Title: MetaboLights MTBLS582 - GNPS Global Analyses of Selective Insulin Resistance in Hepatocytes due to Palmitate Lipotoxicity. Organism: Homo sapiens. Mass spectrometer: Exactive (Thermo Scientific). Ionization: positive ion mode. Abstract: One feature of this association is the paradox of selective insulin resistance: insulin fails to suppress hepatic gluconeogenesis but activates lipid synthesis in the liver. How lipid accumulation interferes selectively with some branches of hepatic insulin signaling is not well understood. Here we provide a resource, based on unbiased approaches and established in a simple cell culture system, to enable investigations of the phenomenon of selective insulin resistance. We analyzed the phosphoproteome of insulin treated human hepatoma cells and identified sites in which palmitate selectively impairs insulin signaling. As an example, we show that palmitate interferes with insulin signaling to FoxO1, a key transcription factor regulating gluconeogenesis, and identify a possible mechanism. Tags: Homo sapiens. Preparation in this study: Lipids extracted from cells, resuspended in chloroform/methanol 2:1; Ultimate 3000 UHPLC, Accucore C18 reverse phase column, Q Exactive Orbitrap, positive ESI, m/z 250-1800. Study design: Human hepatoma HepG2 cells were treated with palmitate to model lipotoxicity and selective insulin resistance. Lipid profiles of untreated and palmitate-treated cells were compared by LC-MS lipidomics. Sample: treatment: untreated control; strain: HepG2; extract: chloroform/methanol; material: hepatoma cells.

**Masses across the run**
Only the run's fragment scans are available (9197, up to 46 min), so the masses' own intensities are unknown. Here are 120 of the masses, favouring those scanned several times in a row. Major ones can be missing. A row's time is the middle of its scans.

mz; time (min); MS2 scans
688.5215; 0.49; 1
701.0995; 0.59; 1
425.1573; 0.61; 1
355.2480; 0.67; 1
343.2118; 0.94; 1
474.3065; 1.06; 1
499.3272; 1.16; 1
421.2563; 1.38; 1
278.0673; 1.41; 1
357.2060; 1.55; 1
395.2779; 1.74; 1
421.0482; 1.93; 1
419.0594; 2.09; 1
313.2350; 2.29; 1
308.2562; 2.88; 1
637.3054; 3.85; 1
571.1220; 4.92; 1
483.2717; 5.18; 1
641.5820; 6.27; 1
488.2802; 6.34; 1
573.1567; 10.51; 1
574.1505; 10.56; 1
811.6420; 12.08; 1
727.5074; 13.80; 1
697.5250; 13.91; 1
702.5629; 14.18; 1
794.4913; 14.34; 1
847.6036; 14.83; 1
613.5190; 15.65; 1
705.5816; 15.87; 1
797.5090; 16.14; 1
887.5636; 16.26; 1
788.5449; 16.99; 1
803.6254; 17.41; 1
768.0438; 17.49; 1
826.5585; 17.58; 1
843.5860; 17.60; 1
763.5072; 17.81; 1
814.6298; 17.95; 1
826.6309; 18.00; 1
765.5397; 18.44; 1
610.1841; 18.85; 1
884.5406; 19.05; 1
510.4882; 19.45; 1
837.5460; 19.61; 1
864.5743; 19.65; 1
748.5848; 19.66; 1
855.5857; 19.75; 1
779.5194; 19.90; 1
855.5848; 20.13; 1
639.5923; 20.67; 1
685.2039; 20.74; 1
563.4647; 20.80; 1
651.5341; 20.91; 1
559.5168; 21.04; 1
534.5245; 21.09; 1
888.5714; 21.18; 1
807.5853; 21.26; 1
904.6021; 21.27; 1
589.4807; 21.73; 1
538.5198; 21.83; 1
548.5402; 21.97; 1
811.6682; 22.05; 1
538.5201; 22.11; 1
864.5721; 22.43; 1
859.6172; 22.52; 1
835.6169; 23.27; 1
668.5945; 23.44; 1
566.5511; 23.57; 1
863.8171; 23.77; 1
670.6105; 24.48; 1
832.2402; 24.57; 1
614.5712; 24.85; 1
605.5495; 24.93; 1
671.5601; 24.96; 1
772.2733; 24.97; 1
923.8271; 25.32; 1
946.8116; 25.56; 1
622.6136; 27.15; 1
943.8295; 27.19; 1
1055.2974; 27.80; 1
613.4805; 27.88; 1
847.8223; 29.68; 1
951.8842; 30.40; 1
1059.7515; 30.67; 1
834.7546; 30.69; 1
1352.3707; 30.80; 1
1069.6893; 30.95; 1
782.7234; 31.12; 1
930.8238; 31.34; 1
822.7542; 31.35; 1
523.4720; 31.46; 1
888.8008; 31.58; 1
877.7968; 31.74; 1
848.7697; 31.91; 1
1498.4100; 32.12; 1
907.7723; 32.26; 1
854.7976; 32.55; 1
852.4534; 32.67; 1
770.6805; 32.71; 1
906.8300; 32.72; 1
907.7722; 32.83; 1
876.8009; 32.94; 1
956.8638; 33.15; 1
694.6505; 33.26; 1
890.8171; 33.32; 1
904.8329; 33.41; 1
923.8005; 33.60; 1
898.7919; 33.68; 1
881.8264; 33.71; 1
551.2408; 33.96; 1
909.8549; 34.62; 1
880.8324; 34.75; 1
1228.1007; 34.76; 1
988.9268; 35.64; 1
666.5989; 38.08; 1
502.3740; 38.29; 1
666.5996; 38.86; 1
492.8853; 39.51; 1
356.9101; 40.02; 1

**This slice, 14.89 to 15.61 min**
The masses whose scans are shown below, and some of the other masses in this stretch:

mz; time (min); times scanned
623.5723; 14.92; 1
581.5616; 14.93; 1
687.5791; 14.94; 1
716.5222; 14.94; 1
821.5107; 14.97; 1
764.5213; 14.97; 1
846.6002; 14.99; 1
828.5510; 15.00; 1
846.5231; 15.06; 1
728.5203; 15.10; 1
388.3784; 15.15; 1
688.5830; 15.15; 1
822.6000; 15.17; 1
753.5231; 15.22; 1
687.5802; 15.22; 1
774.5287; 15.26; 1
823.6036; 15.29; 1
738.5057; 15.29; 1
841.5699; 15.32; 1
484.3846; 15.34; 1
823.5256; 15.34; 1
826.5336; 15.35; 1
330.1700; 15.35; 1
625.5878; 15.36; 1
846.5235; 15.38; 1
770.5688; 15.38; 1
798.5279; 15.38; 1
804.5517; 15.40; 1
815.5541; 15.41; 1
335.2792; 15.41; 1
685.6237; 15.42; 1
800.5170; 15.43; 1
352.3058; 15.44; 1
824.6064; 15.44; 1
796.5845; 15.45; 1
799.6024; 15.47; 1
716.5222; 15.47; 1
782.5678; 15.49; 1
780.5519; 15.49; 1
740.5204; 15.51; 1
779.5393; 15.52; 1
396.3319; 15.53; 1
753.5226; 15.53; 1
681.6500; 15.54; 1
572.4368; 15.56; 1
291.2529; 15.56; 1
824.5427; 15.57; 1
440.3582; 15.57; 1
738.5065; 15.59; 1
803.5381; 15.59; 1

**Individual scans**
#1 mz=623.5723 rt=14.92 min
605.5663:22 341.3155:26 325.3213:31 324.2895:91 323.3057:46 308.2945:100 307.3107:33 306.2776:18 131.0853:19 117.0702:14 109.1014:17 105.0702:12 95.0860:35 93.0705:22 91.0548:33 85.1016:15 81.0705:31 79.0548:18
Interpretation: Likely formula C38H74N2O4 ([M+H]+, ion C38H75N2O4+).

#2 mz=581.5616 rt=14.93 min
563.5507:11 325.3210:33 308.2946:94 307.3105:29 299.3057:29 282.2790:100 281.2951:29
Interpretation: Likely formula C36H72N2O3 ([M+H]+, ion C36H73N2O3+).

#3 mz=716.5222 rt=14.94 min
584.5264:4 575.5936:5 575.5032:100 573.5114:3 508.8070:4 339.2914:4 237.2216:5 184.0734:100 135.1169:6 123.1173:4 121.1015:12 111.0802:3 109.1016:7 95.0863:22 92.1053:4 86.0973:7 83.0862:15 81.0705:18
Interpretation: Composition C39H75NO8P+; not identified further. Confidence 1.00.
Fragment ions:
m/z 237.2216 C16H29O+
m/z 184.0734 C5H15NO4P+
m/z 135.1169 C10H15+
m/z 123.1173 C9H15+
m/z 121.1015 C9H13+
m/z 109.1016 C8H13+
m/z 95.0863 C7H11+
m/z 86.0973 C5H12N+
m/z 83.0862 C6H11+
m/z 81.0705 C6H9+

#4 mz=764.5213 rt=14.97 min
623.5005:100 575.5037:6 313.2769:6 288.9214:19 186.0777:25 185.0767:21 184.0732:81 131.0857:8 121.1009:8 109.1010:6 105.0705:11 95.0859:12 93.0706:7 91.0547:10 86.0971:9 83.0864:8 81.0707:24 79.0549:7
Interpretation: Composition C43H75NO8P+; not identified further.

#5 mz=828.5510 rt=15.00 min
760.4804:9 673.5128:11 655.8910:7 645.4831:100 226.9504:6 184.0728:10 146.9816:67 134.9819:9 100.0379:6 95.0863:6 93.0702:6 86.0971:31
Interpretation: Likely formula C46H80NO8P ([M+Na]+, ion C46H80NNaO8P+). Confidence 0.83. Likely class: Glycerophospholipids.
Fragment ions:
m/z 146.9816 C2H5NaO4P+
m/z 134.9819 CH5NaO4P+
m/z 100.0379 C2H7NNaO2+
m/z 95.0863 C7H11+
m/z 93.0702 C7H9+
m/z 86.0971 C5H12N+

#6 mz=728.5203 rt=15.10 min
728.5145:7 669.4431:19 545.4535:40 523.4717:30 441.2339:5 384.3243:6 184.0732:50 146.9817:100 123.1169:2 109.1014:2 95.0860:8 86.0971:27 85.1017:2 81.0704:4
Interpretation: Likely formula C38H76NO8P ([M+Na]+, ion C38H76NNaO8P+). Confidence 0.78.
Fragment ions:
m/z 728.5145 precursor
m/z 523.4717 C31H64NaO4+
m/z 146.9817 C2H5NaO4P+
m/z 95.0860 C7H11+
m/z 86.0971 C5H12N+
m/z 81.0704 C6H9+

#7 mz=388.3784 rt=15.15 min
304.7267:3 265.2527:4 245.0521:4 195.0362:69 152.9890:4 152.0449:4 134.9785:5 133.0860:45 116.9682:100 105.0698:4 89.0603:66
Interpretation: Low-mass fragments fit 133.0860 C6H13O3+, 89.0603 C4H9O2+. Often a marker: 133.0860 (polyethylene glycol unit), 89.0603 (polyethylene glycol unit); isomers are possible.

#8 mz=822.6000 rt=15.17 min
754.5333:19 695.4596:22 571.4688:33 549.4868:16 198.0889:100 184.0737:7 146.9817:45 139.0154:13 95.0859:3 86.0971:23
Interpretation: Tentative composition C47H85NO8P+.
Fragment ions:
m/z 754.5333 C46H75O6P+•
m/z 198.0889 C6H17NO4P+
m/z 184.0737 C5H15NO4P+
m/z 139.0154 C3H8O4P+
m/z 86.0971 C5H12N+

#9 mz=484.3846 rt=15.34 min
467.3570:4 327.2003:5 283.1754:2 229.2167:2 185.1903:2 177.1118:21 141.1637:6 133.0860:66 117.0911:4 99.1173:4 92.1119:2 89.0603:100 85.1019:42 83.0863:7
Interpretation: [M+NH4]+ of C24H50O8; a weak lead is CCCCCCCCCCOCCOCCOCCOCCOCCOCCOCCO or something close to it. Confidence 0.54.
Fragment ions:
m/z 177.1118 C8H17O4+
m/z 141.1637 C10H21+
m/z 133.0860 C6H13O3+
m/z 117.0911 C6H13O2+
m/z 99.1173 C7H15+
m/z 89.0603 C4H9O2+
m/z 85.1019 C6H13+
m/z 83.0863 C6H11+

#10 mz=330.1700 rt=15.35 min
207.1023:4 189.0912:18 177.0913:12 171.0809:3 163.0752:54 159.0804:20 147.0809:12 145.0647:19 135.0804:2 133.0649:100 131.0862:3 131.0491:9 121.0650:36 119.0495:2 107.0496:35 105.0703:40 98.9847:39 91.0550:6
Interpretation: [M+NH4]+ of C19H20O4; a weak lead is c1cc(OCC2CO2)ccc1Cc1ccc(OCC2CO2)cc1 or something close to it. Confidence 0.57. Likely class: Benzene and substituted derivatives.
Ranked candidates for C19H20O4 [M+NH4]+:
0.15 c1cc(OCC2CO2)ccc1Cc1ccc(OCC2CO2)cc1
0.12 c1ccc(OCC2CO2)c(Cc2ccccc2OCC2CO2)c1
0.07 c1ccc(OCC2CO2)c(Cc2ccc(OCC3CO3)cc2)c1
0.66 none of these
Fragment ions:
m/z 189.0912 C12H13O2+
m/z 177.0913 C11H13O2+
m/z 163.0752 C10H11O2+
m/z 159.0804 C11H11O+
m/z 147.0809 C10H11O+
m/z 145.0647 C10H9O+
m/z 133.0649 C9H9O+
m/z 131.0491 C9H7O+
m/z 121.0650 C8H9O+
m/z 107.0496 C7H7O+
m/z 105.0703 C8H9+
m/z 91.0550 C7H7+

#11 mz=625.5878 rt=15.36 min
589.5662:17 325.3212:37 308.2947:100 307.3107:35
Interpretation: Composition C38H77N2O4+; not identified further.

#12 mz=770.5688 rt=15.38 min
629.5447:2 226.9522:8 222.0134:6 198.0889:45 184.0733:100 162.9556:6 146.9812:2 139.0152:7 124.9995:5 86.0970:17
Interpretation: Tentative composition C43H81NO8P+.
Fragment ions:
m/z 198.0889 C6H17NO4P+
m/z 184.0733 C5H15NO4P+
m/z 139.0152 C3H8O4P+
m/z 124.9995 C2H6O4P+
m/z 86.0970 C5H12N+

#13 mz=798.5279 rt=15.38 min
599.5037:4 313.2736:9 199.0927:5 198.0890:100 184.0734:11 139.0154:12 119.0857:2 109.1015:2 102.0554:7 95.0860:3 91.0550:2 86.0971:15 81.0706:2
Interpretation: Tentative composition C43H77NO10P+. Confidence 0.65.
Fragment ions:
m/z 599.5037 C39H67O4+
m/z 198.0890 C6H17NO4P+
m/z 184.0734 C5H15NO4P+
m/z 139.0154 C3H8O4P+
m/z 102.0554 C4H8NO2+
m/z 86.0971 C5H12N+

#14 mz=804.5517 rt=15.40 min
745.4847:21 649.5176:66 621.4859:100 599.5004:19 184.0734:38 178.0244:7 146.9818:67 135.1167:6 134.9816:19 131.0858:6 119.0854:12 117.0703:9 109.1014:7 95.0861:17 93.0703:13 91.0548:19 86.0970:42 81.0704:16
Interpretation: Tentative composition C44H80NNaO8P+. Confidence 0.62.
Fragment ions:
m/z 178.0244 C3H10NNaO4P+
m/z 146.9818 C2H5NaO4P+
m/z 135.1167 C10H15+
m/z 134.9816 CH5NaO4P+
m/z 131.0858 C10H11+
m/z 119.0854 C9H11+
m/z 117.0703 C9H9+
m/z 109.1014 C8H13+
m/z 95.0861 C7H11+
m/z 93.0703 C7H9+
m/z 91.0548 C7H7+
m/z 86.0970 C5H12N+
m/z 81.0704 C6H9+

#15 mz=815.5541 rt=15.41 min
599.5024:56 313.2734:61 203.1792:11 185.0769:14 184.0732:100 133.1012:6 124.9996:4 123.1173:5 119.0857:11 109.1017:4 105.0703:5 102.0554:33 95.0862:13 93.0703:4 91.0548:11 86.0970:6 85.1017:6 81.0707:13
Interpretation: Low-mass fragments fit 133.1012 C10H13+, 123.1173 C9H15+, 119.0857 C9H11+, 105.0703 C8H9+, 102.0554 C4H8NO2+, 95.0862 C7H11+, 91.0548 C7H7+, 86.0970 C5H12N+, 85.1017 C6H13+, 81.0707 C6H9+.

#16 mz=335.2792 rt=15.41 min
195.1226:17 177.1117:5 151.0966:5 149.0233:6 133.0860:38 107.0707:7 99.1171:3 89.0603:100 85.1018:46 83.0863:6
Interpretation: Composition C18H39O5+; not identified further. Confidence 1.00.
Fragment ions:
m/z 195.1226 C8H19O5+
m/z 151.0966 C6H15O4+
m/z 107.0707 C4H11O3+
m/z 85.1018 C6H13+
m/z 83.0863 C6H11+

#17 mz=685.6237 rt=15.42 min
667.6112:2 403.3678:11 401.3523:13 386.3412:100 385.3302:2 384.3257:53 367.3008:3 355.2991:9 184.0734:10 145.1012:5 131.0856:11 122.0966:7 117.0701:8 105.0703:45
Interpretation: Tentative composition C44H81N2O3+.

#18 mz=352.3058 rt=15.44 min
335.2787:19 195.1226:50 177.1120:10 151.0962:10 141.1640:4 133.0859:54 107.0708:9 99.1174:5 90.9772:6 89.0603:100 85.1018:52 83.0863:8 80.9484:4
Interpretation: Likely formula C18H38O5 ([M+NH4]+, ion C18H42NO5+). Confidence 0.99.
Ranked candidates for C18H38O5 [M+NH4]+:
0.20 2-[2-[2-(2-decoxyethoxy)ethoxy]ethoxy]ethanol, CCCCCCCCCCOCCOCCOCCOCCO
0.05 2-[2-[2-[2-(8-methylnonoxy)ethoxy]ethoxy]ethoxy]ethanol, CC(C)CCCCCCCOCCOCCOCCOCCO
0.75 none of these
Fragment ions:
m/z 195.1226 C8H19O5+
m/z 151.0962 C6H15O4+
m/z 141.1640 C10H21+
m/z 107.0708 C4H11O3+
m/z 99.1174 C7H15+
m/z 85.1018 C6H13+
m/z 83.0863 C6H11+

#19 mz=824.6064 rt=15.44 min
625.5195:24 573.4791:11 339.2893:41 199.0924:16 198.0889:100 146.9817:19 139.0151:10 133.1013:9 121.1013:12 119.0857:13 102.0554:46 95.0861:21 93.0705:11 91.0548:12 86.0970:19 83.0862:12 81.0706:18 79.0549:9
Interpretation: Low-mass fragments fit 133.1013 C10H13+, 121.1013 C9H13+, 119.0857 C9H11+, 102.0554 C4H8NO2+, 95.0861 C7H11+, 93.0705 C7H9+, 91.0548 C7H7+, 86.0970 C5H12N+, 83.0862 C6H11+, 81.0706 C6H9+, 79.0549 C6H7+.

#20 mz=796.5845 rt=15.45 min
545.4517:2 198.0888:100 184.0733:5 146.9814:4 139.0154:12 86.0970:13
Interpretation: Tentative composition C45H83NO8P+.
Fragment ions:
m/z 198.0888 C6H17NO4P+
m/z 184.0733 C5H15NO4P+
m/z 139.0154 C3H8O4P+
m/z 86.0970 C5H12N+

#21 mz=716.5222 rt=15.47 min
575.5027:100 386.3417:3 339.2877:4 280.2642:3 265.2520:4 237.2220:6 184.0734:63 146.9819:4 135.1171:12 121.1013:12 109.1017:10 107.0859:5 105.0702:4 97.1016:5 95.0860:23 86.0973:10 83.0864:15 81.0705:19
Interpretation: Composition C39H75NO8P+; not identified further. Confidence 1.00. Likely class: Glycerophospholipids.
Fragment ions:
m/z 237.2220 C16H29O+
m/z 184.0734 C5H15NO4P+
m/z 135.1171 C10H15+
m/z 121.1013 C9H13+
m/z 109.1017 C8H13+
m/z 107.0859 C8H11+
m/z 105.0702 C8H9+
m/z 97.1016 C7H13+
m/z 95.0860 C7H11+
m/z 86.0973 C5H12N+
m/z 83.0864 C6H11+
m/z 81.0705 C6H9+

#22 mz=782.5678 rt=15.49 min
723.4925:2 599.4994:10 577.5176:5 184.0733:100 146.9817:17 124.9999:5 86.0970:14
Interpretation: Composition C42H82NNaO8P+; not identified further. Confidence 0.95. Likely class: Glycerophospholipids.
Fragment ions:
m/z 577.5176 C35H70NaO4+
m/z 146.9817 C2H5NaO4P+
m/z 86.0970 C5H12N+

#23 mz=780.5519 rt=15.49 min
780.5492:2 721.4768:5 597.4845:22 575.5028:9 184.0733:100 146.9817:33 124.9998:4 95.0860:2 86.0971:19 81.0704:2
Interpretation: Composition C42H80NNaO8P+; not identified further. Confidence 0.99.
Fragment ions:
m/z 780.5492 precursor
m/z 575.5028 C35H68NaO4+
m/z 146.9817 C2H5NaO4P+
m/z 86.0971 C5H12N+

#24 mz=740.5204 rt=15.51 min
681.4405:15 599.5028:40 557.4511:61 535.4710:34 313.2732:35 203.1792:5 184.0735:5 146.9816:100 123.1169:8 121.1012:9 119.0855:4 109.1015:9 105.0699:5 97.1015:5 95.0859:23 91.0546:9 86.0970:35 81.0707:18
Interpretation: Tentative composition C41H75NO8P+.

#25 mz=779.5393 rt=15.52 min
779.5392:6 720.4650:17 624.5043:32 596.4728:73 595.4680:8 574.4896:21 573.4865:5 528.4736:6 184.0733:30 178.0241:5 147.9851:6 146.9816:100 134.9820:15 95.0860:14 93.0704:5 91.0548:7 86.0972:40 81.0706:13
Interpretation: Tentatively the lipid PC 34:3 (C42H78NO8P, [M+Na]+). The selected precursor is its M+1 isotope peak. Confidence 0.63.

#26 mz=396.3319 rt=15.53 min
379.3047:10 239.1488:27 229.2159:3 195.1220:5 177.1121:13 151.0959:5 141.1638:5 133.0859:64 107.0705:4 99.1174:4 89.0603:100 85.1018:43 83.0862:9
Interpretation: Likely formula C20H42O6 ([M+NH4]+, ion C20H46NO6+). Confidence 0.97.
Ranked candidates for C20H42O6 [M+NH4]+:
0.52 2-[2-[2-[2-(2-decoxyethoxy)ethoxy]ethoxy]ethoxy]ethanol, CCCCCCCCCCOCCOCCOCCOCCOCCO
0.06 CCCCC(C)CCCCOCCOCCOCCOCCOCCO
0.05 CCCCCCC(C)CCOCCOCCOCCOCCOCCO
0.04 CC(C)CCCCCCCOCCOCCOCCOCCOCCO
0.04 CCCCCC(C)CCCOCCOCCOCCOCCOCCO
0.29 none of these
Fragment ions:
m/z 177.1121 C8H17O4+
m/z 141.1638 C10H21+
m/z 133.0859 C6H13O3+
m/z 89.0603 C4H9O2+
m/z 85.1018 C6H13+
m/z 83.0862 C6H11+

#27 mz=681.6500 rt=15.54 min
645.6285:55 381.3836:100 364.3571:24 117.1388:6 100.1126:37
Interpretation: Composition C42H85N2O4+; not identified further.

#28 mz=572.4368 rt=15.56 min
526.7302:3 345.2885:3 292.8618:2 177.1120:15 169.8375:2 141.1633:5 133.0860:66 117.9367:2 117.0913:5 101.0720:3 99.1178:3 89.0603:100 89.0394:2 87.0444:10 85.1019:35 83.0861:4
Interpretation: [M+NH4]+ of C28H58O10; a weak lead is CCCCCCCCCCOCCOCCOCCOCCOCCOCCOCCOCCOCCO or something close to it. Confidence 0.52.
Ranked candidates for C28H58O10 [M+NH4]+:
0.32 CCCCCCCCCCOCCOCCOCCOCCOCCOCCOCCOCCOCCO
0.04 CC(C)CCCCCCCOCCOCCOCCOCCOCCOCCOCCOCCOCCO
0.64 none of these
Fragment ions:
m/z 177.1120 C8H17O4+
m/z 141.1633 C10H21+
m/z 133.0860 C6H13O3+
m/z 117.0913 C6H13O2+
m/z 89.0603 C4H9O2+
m/z 87.0444 C4H7O2+
m/z 85.1019 C6H13+
m/z 83.0861 C6H11+

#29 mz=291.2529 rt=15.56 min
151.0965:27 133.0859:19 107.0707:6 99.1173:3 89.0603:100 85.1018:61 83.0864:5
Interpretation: Likely formula C16H34O4 ([M+H]+, ion C16H35O4+). Confidence 1.00.
Fragment ions:
m/z 151.0965 C6H15O4+
m/z 107.0707 C4H11O3+
m/z 85.1018 C6H13+
m/z 83.0864 C6H11+

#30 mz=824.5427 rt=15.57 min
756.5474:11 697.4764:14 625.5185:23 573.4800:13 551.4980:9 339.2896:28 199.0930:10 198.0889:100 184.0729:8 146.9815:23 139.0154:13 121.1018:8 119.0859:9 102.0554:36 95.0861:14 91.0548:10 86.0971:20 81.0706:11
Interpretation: Likely formula C45H78NO10P ([M+H]+, ion C45H79NO10P+). Confidence 0.86.
Ranked candidates for C45H78NO10P [M+H]+:
0.13 CCCCCC=CCC=CCC=CCC=CCCCC(=O)OCC(COP(=O)(O)OCCNCC(=O)O)OC(=O)CCCCCCCC=CCCCCCCCC
0.08 CCCCCC=CCC=CCC=CCC=CCCCC(=O)OC(COC(=O)CCCCCCCC=CCCCCCCCC)COP(=O)(O)OCCNCC(=O)O (in silico)
0.79 none of these
Fragment ions:
m/z 339.2896 C21H39O3+
m/z 198.0889 C6H17NO4P+
m/z 139.0154 C3H8O4P+
m/z 121.1018 C9H13+
m/z 119.0859 C9H11+
m/z 102.0554 C4H8NO2+
m/z 95.0861 C7H11+
m/z 91.0548 C7H7+
m/z 86.0971 C5H12N+
m/z 81.0706 C6H9+

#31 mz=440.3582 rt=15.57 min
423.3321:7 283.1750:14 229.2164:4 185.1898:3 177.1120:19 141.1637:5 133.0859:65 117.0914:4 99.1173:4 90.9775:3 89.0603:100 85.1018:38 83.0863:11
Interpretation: Likely formula C22H46O7 ([M+NH4]+, ion C22H50NO7+). Confidence 0.99.
Ranked candidates for C22H46O7 [M+NH4]+:
0.45 CCCCCCCCCCOCCOCCOCCOCCOCCOCCO
0.06 CC(C)CCCCCCCOCCOCCOCCOCCOCCOCCO
0.49 none of these
Fragment ions:
m/z 423.3321 C22H47O7+
m/z 177.1120 C8H17O4+
m/z 141.1637 C10H21+
m/z 133.0859 C6H13O3+
m/z 117.0914 C6H13O2+
m/z 99.1173 C7H15+
m/z 89.0603 C4H9O2+
m/z 85.1018 C6H13+
m/z 83.0863 C6H11+

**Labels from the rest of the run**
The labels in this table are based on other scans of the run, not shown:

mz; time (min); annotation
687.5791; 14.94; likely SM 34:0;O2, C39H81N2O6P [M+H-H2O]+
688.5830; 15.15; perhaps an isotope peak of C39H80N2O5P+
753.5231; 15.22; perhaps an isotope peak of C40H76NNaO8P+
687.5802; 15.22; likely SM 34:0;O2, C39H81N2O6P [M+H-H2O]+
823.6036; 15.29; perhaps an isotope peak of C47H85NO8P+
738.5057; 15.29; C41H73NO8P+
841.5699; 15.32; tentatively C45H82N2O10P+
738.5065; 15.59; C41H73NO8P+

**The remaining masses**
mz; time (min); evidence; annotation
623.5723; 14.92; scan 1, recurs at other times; probably C38H74N2O4 [M+H]+ (perhaps background, or a peak's tail)
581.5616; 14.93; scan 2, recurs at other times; probably C36H72N2O3 [M+H]+ (perhaps background, or a peak's tail)
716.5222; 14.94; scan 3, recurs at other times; C39H75NO8P+ (perhaps background, or a peak's tail)
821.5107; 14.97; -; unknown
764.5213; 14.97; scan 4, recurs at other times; probably C43H75NO8P+ (perhaps background, or a peak's tail)
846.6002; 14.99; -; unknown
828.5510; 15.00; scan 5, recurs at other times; probably C46H80NO8P [M+Na]+ (perhaps background, or a peak's tail)
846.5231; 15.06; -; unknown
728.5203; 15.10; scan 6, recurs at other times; probably C38H76NO8P [M+Na]+ (perhaps background, or a peak's tail)
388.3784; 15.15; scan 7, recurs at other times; unknown (perhaps background, or a peak's tail)
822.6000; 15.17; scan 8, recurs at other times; tentatively C47H85NO8P+ (perhaps background, or a peak's tail)
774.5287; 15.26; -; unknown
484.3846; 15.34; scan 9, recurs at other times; tentatively CCCCCCCCCCOCCOCCOCCOCCOCCOCCOCCO or an isomer, C24H50O8 [M+NH4]+, usually a lab contaminant (perhaps background, or a peak's tail)
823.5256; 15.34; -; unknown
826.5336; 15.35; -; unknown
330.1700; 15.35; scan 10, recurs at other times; tentatively c1cc(OCC2CO2)ccc1Cc1ccc(OCC2CO2)cc1 or an isomer, C19H20O4 [M+NH4]+, usually a lab contaminant (perhaps background, or a peak's tail)
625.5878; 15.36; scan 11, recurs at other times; probably C38H77N2O4+ (perhaps background, or a peak's tail)
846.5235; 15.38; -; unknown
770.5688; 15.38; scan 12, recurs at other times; tentatively C43H81NO8P+ (perhaps background, or a peak's tail)
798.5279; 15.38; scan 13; tentatively C43H77NO10P+
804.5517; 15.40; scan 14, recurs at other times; tentatively C44H80NNaO8P+ (perhaps background, or a peak's tail)
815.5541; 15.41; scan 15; unknown
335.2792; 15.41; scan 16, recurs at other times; C18H39O5+ (perhaps background, or a peak's tail)
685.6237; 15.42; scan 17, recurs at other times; tentatively C44H81N2O3+ (perhaps background, or a peak's tail)
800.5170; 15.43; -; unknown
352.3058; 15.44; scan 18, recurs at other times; probably C18H38O5 [M+NH4]+ (perhaps background, or a peak's tail)
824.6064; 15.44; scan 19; unknown
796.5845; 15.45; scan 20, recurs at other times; tentatively C45H83NO8P+ (perhaps background, or a peak's tail)
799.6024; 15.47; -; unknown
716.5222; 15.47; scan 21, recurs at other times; C39H75NO8P+ (perhaps background, or a peak's tail)
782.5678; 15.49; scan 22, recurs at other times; C42H82NNaO8P+ (perhaps background, or a peak's tail)
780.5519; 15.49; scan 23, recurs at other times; C42H80NNaO8P+ (perhaps background, or a peak's tail)
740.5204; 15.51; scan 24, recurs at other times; tentatively C41H75NO8P+ (perhaps background, or a peak's tail)
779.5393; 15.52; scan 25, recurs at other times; perhaps an isotope peak of C42H78NNaO8P+ (perhaps background, or a peak's tail)
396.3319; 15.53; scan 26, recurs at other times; probably C20H42O6 [M+NH4]+ (perhaps background, or a peak's tail)
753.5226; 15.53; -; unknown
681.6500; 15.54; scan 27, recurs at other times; probably C42H85N2O4+ (perhaps background, or a peak's tail)
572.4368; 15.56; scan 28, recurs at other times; tentatively CCCCCCCCCCOCCOCCOCCOCCOCCOCCOCCOCCOCCO or an isomer, C28H58O10 [M+NH4]+, usually a lab contaminant (perhaps background, or a peak's tail)
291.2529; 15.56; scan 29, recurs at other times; probably C16H34O4 [M+H]+ (perhaps background, or a peak's tail)
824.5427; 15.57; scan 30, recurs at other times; probably C45H78NO10P [M+H]+ (perhaps background, or a peak's tail)
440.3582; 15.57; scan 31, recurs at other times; probably C22H46O7 [M+NH4]+ (perhaps background, or a peak's tail)
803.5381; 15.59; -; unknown